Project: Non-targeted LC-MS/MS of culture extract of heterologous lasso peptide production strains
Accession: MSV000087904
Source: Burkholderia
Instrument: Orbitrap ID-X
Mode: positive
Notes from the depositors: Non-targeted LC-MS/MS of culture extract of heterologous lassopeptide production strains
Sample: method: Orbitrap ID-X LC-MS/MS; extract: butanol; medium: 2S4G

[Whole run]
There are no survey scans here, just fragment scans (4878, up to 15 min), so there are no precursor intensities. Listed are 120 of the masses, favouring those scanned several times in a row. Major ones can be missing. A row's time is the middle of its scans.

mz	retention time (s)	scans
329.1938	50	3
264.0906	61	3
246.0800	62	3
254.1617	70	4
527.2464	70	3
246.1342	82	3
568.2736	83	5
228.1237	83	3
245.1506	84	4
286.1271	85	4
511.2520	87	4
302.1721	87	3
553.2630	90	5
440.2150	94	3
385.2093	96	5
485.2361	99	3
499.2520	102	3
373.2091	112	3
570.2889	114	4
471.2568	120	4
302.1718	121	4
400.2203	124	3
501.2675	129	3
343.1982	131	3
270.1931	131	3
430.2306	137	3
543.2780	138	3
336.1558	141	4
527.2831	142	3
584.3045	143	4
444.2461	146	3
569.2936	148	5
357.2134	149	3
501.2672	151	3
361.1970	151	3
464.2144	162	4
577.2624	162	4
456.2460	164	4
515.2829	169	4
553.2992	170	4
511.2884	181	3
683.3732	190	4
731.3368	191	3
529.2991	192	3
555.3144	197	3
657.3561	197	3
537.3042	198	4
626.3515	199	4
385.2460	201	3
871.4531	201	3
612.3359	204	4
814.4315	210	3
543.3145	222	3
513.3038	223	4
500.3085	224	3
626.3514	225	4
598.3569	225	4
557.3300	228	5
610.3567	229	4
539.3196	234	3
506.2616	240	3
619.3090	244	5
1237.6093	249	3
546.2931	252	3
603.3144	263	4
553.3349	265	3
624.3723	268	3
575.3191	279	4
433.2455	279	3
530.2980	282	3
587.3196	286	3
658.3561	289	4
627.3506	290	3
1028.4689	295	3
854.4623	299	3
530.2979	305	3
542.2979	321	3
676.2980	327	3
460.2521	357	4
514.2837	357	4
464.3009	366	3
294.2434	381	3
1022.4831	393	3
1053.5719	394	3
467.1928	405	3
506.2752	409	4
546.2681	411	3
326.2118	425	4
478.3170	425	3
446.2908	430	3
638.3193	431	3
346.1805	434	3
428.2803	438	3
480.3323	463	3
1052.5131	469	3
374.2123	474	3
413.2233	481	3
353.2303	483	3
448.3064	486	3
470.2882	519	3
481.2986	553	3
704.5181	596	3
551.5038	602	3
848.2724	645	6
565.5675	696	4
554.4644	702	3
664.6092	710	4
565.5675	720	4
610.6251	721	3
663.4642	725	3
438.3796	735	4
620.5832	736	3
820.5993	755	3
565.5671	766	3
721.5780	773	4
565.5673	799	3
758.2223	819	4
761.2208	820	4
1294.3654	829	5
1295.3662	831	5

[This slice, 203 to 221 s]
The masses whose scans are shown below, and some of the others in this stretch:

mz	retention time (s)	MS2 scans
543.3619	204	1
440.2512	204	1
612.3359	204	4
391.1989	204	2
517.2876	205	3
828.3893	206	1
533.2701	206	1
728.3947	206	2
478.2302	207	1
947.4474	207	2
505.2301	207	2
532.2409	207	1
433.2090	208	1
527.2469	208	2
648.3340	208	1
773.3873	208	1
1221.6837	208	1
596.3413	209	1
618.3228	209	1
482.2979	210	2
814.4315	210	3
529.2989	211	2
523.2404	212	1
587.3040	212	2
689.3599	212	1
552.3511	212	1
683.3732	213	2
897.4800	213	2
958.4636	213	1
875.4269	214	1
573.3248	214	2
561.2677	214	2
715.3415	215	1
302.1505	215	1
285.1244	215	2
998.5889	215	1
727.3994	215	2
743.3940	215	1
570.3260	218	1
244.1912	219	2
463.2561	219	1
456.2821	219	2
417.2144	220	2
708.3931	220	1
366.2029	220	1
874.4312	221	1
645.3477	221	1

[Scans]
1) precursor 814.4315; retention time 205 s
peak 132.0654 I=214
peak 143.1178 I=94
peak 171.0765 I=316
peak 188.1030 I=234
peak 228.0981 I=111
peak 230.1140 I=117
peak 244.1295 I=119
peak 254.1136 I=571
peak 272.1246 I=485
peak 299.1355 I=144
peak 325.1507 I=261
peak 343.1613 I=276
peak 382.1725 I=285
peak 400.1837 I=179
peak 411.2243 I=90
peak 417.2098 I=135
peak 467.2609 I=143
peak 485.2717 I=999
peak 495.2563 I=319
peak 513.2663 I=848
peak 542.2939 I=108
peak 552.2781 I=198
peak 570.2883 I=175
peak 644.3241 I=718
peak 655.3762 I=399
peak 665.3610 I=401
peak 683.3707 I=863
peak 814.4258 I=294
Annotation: By mass alone: 171.0765 C7H11N2O3+, 143.1178 C7H15N2O+, 132.0654 C5H10NO3+.

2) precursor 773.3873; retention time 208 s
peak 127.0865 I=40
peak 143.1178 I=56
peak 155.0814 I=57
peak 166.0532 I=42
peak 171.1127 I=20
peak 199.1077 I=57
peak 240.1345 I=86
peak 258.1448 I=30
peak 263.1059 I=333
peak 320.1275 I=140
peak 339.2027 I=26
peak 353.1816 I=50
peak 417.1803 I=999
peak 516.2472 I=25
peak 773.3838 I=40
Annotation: By mass alone: 155.0814 C7H11N2O2+, 143.1178 C7H15N2O+.

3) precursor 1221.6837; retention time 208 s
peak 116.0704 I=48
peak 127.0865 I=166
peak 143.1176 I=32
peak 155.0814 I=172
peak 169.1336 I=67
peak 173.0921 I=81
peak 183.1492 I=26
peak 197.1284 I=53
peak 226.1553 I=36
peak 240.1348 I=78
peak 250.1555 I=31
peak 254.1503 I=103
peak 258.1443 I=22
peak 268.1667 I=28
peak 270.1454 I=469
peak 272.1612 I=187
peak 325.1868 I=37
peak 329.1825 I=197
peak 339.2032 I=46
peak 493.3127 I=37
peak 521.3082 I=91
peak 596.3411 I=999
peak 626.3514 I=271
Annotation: By mass alone: 173.0921 C7H13N2O3+, 169.1336 C9H17N2O+, 155.0814 C7H11N2O2+, 127.0865 C6H11N2O+.

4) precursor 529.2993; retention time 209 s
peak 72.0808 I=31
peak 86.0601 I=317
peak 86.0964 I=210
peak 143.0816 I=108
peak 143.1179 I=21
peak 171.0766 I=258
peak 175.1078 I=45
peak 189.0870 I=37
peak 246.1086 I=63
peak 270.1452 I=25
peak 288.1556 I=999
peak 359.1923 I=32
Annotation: C23H41N6O8+; most likely C23H40N6O8 as [M+H]+. No structure assigned.
Assigned peaks: 86.0601 C4H8NO+; 86.0964 C5H12N+; 143.0816 C6H11N2O2+; 171.0766 C7H11N2O3+; 175.1078 C7H15N2O3+; 246.1086 C9H16N3O5+; 288.1556 C12H22N3O5+

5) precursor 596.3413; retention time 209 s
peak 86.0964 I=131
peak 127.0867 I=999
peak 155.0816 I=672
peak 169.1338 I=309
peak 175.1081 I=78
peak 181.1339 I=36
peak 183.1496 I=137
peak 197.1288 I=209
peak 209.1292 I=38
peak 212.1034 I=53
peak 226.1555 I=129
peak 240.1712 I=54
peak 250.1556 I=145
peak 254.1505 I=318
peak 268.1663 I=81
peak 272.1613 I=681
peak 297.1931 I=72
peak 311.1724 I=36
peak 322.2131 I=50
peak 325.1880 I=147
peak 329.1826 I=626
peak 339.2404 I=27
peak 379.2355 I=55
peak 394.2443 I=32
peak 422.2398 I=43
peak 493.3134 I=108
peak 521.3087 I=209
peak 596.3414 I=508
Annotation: C27H46N7O8+; most likely C27H45N7O8 as [M+H]+. No structure assigned.
Assigned peaks: 86.0964 C5H12N+; 127.0867 C6H11N2O+; 155.0816 C7H11N2O2+; 169.1338 C9H17N2O+; 175.1081 C7H15N2O3+; 183.1496 C10H19N2O+; 197.1288 C10H17N2O2+; 212.1034 C9H14N3O3+; 226.1555 C11H20N3O2+; 240.1712 C12H22N3O2+; 250.1556 C13H20N3O2+; 254.1505 C12H20N3O3+; 268.1663 C13H22N3O3+; 297.1931 C14H25N4O3+; 322.2131 C17H28N3O3+; 325.1880 C15H25N4O4+; 329.1826 C14H25N4O5+; 422.2398 C20H32N5O5+; 493.3134 C24H41N6O5+; 521.3087 C25H41N6O6+ loss of C2H5NO2; 596.3414 C27H46N7O8+ precursor

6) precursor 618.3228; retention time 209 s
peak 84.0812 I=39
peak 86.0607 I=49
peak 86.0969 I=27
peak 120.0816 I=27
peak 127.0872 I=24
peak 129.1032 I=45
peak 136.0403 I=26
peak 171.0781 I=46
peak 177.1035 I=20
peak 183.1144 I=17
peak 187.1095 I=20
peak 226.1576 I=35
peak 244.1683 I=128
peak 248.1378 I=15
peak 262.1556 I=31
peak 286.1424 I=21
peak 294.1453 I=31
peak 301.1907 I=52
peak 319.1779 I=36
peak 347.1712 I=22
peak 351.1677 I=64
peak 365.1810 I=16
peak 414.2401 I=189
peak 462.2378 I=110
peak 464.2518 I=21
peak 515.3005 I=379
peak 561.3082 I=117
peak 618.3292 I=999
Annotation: Appears at about the same time as scan 5, and the two masses fit one molecule, C27H45N7O8, as [M+H]+ there and [M+Na]+ here. Without that clue: By mass alone: 127.0872 C6H11N2O+, 86.0969 C5H12N+, 86.0607 C4H8NO+, 84.0812 C5H10N+.

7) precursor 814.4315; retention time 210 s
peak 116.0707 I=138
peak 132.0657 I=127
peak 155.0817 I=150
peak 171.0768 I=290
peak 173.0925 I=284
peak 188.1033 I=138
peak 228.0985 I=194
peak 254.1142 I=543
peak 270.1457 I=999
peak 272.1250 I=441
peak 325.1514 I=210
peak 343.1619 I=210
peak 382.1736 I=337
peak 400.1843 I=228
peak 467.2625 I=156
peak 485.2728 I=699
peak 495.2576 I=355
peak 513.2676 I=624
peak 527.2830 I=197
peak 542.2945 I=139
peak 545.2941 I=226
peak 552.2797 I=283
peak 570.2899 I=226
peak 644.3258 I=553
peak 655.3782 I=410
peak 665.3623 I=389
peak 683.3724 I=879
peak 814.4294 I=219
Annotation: By mass alone: 173.0925 C7H13N2O3+, 171.0768 C7H11N2O3+, 155.0817 C7H11N2O2+, 132.0657 C5H10NO3+, 116.0707 C5H10NO2+.

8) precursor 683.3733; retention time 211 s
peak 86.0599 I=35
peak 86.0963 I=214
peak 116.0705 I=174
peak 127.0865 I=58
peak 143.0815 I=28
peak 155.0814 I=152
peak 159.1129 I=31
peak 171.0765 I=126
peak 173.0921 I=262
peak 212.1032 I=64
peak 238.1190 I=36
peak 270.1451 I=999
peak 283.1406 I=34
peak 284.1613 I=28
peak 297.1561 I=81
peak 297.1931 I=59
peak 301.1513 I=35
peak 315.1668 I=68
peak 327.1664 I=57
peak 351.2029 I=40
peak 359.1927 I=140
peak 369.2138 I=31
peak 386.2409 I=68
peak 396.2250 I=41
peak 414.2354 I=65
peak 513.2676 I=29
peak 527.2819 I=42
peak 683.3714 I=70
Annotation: By mass alone: 173.0921 C7H13N2O3+, 171.0765 C7H11N2O3+, 155.0814 C7H11N2O2+, 127.0865 C6H11N2O+, 116.0705 C5H10NO2+, 86.0963 C5H12N+. Commonly read as 86.0963 (leucine or isoleucine immonium), though other structures fit.

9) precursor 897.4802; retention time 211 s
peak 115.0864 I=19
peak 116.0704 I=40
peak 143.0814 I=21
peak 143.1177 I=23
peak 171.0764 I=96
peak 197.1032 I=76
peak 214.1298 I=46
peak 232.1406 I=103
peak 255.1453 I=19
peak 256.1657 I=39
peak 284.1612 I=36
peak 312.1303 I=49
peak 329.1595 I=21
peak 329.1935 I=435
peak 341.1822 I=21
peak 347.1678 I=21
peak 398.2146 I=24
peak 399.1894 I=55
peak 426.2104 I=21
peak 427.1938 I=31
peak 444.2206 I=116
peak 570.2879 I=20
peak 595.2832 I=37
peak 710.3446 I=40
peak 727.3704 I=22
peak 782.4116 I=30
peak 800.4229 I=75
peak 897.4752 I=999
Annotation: By mass alone: 171.0764 C7H11N2O3+, 143.1177 C7H15N2O+, 116.0704 C5H10NO2+.

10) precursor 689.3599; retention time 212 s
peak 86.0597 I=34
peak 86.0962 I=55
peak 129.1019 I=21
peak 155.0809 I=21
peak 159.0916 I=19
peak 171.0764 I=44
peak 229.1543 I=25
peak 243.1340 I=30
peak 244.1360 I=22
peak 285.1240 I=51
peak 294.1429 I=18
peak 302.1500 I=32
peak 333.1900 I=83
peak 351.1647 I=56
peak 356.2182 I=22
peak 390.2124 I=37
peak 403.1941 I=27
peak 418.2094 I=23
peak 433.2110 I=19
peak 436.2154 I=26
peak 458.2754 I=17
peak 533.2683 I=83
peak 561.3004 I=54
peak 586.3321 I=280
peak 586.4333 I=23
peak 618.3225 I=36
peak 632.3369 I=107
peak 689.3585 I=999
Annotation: C30H50N8NaO9+; most likely C30H50N8O9 as [M+Na]+. No structure assigned. This ion alone may not settle the call.
Assigned peaks: 86.0597 C4H8NO+; 86.0962 C5H12N+; 129.1019 C6H13N2O+; 155.0809 C7H11N2O2+; 159.0916 C10H11N2+; 171.0764 C7H11N2O3+; 229.1543 C11H21N2O3+; 302.1500 C16H20N3O3+; 433.2110 C24H30N2NaO4+; 586.3321 C27H45N7NaO6+; 632.3369 C28H47N7NaO8+ loss of C2H3NO; 689.3585 C30H50N8NaO9+ precursor

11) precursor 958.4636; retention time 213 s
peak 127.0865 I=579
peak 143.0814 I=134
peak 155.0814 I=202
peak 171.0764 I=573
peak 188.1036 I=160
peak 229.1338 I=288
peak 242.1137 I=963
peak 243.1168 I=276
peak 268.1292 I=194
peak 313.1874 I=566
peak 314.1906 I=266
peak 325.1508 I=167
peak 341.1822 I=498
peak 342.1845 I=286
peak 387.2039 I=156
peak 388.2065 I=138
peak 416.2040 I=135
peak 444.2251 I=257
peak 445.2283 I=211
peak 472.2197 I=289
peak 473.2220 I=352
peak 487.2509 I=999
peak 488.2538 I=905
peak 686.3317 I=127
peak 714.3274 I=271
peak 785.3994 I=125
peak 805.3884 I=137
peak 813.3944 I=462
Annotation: By mass alone: 171.0764 C7H11N2O3+, 155.0814 C7H11N2O2+, 143.0814 C6H11N2O2+, 127.0865 C6H11N2O+.

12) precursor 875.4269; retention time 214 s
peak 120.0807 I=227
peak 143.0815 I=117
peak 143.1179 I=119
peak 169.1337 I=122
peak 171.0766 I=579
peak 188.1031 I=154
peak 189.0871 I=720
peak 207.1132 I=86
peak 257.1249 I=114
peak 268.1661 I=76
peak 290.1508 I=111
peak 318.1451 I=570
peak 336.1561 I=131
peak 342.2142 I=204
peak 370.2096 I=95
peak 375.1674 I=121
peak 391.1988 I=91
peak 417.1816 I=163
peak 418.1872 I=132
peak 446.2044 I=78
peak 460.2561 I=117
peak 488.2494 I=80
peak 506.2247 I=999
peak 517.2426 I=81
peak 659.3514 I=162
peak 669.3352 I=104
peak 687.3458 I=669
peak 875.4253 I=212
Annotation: By mass alone: 171.0766 C7H11N2O3+, 169.1337 C9H17N2O+, 143.1179 C7H15N2O+, 143.0815 C6H11N2O2+, 120.0807 C8H10N+. Commonly read as 120.0807 (phenylalanine immonium), though other structures fit.

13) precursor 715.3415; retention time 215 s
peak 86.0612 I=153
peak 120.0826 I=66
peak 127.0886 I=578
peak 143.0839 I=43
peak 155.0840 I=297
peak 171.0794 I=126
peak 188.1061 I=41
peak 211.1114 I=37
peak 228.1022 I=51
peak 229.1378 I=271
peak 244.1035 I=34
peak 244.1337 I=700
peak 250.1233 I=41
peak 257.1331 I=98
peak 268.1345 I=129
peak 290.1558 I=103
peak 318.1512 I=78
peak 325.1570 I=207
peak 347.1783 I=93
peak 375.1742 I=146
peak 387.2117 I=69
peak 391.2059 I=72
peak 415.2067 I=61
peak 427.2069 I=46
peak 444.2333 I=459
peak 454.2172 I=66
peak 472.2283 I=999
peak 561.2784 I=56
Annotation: C33H47N8O10+; most likely C33H46N8O10 as [M+H]+. No structure assigned. Likely class: Polypeptides. This scan alone may not settle the call.
Assigned peaks: 171.0794 C10H9N3+•; 228.1022 C14H14NO2+; 244.1337 C15H18NO2+; 250.1233 C17H16NO+; 257.1331 C20H17+; 268.1345 C17H18NO2+; 325.1570 C8H21N8O6+; 472.2283 C21H34N3O9+; 561.2784 C25H37N8O7+

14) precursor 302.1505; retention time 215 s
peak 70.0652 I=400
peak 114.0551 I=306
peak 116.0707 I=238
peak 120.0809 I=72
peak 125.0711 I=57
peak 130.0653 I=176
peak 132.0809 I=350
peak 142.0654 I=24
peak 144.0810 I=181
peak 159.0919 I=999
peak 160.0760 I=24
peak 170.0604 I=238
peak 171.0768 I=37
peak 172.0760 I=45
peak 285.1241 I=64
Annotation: Likely trp-pro, NC(Cc1c[nH]c2ccccc12)C(=O)N1CCCC1C(=O)O or a close isomer (C16H19N3O3, [M+H]+). Likely class: Carboxylic acids and derivatives.
Assigned peaks: 70.0652 C4H8N+; 114.0551 C5H8NO2+; 116.0707 C5H10NO2+; 120.0809 C8H10N+; 125.0711 C6H9N2O+; 130.0653 C9H8N+; 132.0809 C9H10N+; 144.0810 C10H10N+; 159.0919 C10H11N2+; 170.0604 C11H8NO+; 172.0760 C11H10NO+; 285.1241 C16H17N2O3+ loss of NH3

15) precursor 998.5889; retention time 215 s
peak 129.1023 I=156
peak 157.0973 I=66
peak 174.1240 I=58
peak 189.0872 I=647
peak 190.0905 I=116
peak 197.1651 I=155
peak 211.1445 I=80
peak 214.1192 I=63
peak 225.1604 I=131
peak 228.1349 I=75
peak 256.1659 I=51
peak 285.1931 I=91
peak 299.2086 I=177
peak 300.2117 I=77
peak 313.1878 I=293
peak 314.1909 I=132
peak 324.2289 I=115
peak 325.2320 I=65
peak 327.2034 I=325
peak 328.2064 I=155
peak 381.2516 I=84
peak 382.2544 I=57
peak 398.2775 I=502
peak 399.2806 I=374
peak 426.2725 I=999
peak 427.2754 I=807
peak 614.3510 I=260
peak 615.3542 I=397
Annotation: Ion formula probably C50H80N9O12+. This ion alone may not settle the call.
Assigned peaks: 129.1023 C6H13N2O+; 157.0973 C7H13N2O2+; 174.1240 C7H16N3O2+; 189.0872 C7H13N2O4+; 197.1651 C11H21N2O+; 211.1445 C11H19N2O2+; 214.1192 C9H16N3O3+; 225.1604 C12H21N2O2+; 228.1349 C10H18N3O3+; 256.1659 C12H22N3O3+; 285.1931 C13H25N4O3+; 299.2086 C14H27N4O3+; 324.2289 C17H30N3O3+; 381.2516 C20H29N8+; 614.3510 C27H48N7O9+

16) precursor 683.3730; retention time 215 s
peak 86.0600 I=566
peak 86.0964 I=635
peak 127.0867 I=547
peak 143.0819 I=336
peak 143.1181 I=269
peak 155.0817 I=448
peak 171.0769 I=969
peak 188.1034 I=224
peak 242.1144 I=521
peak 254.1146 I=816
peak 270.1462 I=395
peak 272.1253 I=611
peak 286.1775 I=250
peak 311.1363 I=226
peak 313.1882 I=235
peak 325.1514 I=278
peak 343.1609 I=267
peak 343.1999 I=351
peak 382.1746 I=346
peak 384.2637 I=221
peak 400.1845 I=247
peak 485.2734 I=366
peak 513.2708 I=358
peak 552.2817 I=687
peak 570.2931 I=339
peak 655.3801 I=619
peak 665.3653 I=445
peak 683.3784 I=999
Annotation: By mass alone: 171.0769 C7H11N2O3+, 155.0817 C7H11N2O2+, 143.1181 C7H15N2O+, 143.0819 C6H11N2O2+, 127.0867 C6H11N2O+, 86.0964 C5H12N+, 86.0600 C4H8NO+. Commonly read as 86.0964 (leucine or isoleucine immonium), though other structures fit.

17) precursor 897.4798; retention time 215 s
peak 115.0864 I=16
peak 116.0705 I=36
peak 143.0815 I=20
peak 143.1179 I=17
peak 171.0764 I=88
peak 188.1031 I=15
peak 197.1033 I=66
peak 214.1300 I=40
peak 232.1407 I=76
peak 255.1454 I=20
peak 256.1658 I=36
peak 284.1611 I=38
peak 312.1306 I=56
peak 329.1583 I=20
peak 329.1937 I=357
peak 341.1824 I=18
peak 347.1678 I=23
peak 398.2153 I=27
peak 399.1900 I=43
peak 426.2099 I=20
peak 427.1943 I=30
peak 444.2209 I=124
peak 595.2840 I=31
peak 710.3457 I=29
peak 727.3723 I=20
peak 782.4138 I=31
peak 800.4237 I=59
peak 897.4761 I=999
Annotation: By mass alone: 171.0764 C7H11N2O3+, 143.0815 C6H11N2O2+, 116.0705 C5H10NO2+.

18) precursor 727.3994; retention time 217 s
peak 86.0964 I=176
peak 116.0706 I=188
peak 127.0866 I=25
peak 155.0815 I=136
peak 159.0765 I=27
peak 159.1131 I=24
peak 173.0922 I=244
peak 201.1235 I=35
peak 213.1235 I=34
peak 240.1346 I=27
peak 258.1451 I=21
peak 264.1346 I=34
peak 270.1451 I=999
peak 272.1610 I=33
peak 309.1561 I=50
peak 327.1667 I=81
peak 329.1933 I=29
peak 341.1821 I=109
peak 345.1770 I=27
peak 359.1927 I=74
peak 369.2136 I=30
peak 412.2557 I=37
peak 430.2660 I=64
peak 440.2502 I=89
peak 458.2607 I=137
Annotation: Ion formula probably C32H55N8O11+. This scan alone may not settle the call.
Assigned peaks: 86.0964 C5H12N+; 116.0706 C5H10NO2+; 155.0815 C7H11N2O2+; 173.0922 C7H13N2O3+; 270.1451 C12H20N3O4+

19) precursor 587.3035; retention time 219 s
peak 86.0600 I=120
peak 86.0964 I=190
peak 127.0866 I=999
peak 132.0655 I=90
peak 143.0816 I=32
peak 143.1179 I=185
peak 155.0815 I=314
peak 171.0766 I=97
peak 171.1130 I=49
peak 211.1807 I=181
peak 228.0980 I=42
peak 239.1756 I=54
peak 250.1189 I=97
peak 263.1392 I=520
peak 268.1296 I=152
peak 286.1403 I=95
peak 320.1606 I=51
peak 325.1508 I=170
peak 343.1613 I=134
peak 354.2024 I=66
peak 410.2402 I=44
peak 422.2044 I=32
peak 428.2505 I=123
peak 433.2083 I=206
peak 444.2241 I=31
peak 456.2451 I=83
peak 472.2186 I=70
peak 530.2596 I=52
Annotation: C25H43N6O10+; most likely C25H42N6O10 as [M+H]+. No structure assigned. This scan alone may not settle the call.
Assigned peaks: 86.0600 C4H8NO+; 86.0964 C5H12N+; 127.0866 C6H11N2O+; 132.0655 C5H10NO3+; 143.1179 C7H15N2O+; 155.0815 C7H11N2O2+; 171.0766 C7H11N2O3+; 171.1130 C8H15N2O2+; 211.1807 C12H23N2O+; 228.0980 C9H14N3O4+; 239.1756 C13H23N2O2+; 250.1189 C12H16N3O3+; 263.1392 C14H19N2O3+; 268.1296 C12H18N3O4+; 286.1403 C12H20N3O5+; 320.1606 C16H22N3O4+; 354.2024 C17H28N3O5+; 433.2083 C20H33O10+; 456.2451 C20H34N5O7+

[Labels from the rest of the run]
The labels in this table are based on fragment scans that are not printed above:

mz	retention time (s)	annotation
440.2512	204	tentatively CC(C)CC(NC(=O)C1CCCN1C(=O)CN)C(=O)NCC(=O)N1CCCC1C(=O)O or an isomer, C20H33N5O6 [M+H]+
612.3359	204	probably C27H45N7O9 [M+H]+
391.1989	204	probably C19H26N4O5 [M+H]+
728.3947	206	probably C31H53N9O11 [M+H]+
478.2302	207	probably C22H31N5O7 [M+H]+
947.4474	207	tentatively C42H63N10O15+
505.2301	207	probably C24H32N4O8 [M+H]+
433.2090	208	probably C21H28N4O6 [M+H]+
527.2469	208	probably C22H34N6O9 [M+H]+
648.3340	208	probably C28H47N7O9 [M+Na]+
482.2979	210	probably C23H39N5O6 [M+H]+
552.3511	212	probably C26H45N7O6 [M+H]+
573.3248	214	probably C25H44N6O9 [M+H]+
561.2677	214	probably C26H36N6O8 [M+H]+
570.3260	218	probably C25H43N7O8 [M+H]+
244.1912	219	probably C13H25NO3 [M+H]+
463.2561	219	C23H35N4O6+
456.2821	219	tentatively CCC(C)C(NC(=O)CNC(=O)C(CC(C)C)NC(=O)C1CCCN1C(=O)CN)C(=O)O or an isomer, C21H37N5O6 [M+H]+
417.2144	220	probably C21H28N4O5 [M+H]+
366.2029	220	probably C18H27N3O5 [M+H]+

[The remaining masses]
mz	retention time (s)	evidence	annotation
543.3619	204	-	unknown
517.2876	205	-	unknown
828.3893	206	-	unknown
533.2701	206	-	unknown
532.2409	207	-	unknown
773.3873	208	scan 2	unknown
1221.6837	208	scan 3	unknown
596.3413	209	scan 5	probably C27H45N7O8 [M+H]+
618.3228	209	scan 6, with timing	probably [M+Na]+ of the molecule that gives 596.3413 (C27H45N7O8)
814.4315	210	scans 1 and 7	unknown
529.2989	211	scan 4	probably C23H40N6O8 [M+H]+
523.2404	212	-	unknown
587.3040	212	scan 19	probably C25H42N6O10 [M+H]+
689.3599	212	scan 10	probably C30H50N8O9 [M+Na]+
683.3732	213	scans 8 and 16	unknown
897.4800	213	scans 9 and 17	unknown
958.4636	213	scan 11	unknown
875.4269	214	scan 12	unknown
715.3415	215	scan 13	probably C33H46N8O10 [M+H]+
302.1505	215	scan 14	likely trp-pro or an isomer, C16H19N3O3 [M+H]+
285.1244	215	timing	probably [M+H-NH3]+ of the molecule that gives 302.1505 (likely trp-pro or an isomer)
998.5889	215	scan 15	tentatively C50H80N9O12+
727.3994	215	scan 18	tentatively C32H55N8O11+
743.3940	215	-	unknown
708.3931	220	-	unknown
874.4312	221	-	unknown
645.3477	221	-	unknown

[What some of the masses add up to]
- At 209 s, 2 masses probably come from one molecule, C27H45N7O8: 596.3413 [M+H]+ and 618.3228 [M+Na]+.
- At 215 s, 2 masses probably come from one molecule, likely trp-pro or an isomer (C16H19N3O3): 302.1505 [M+H]+ and 285.1244 [M+H-NH3]+.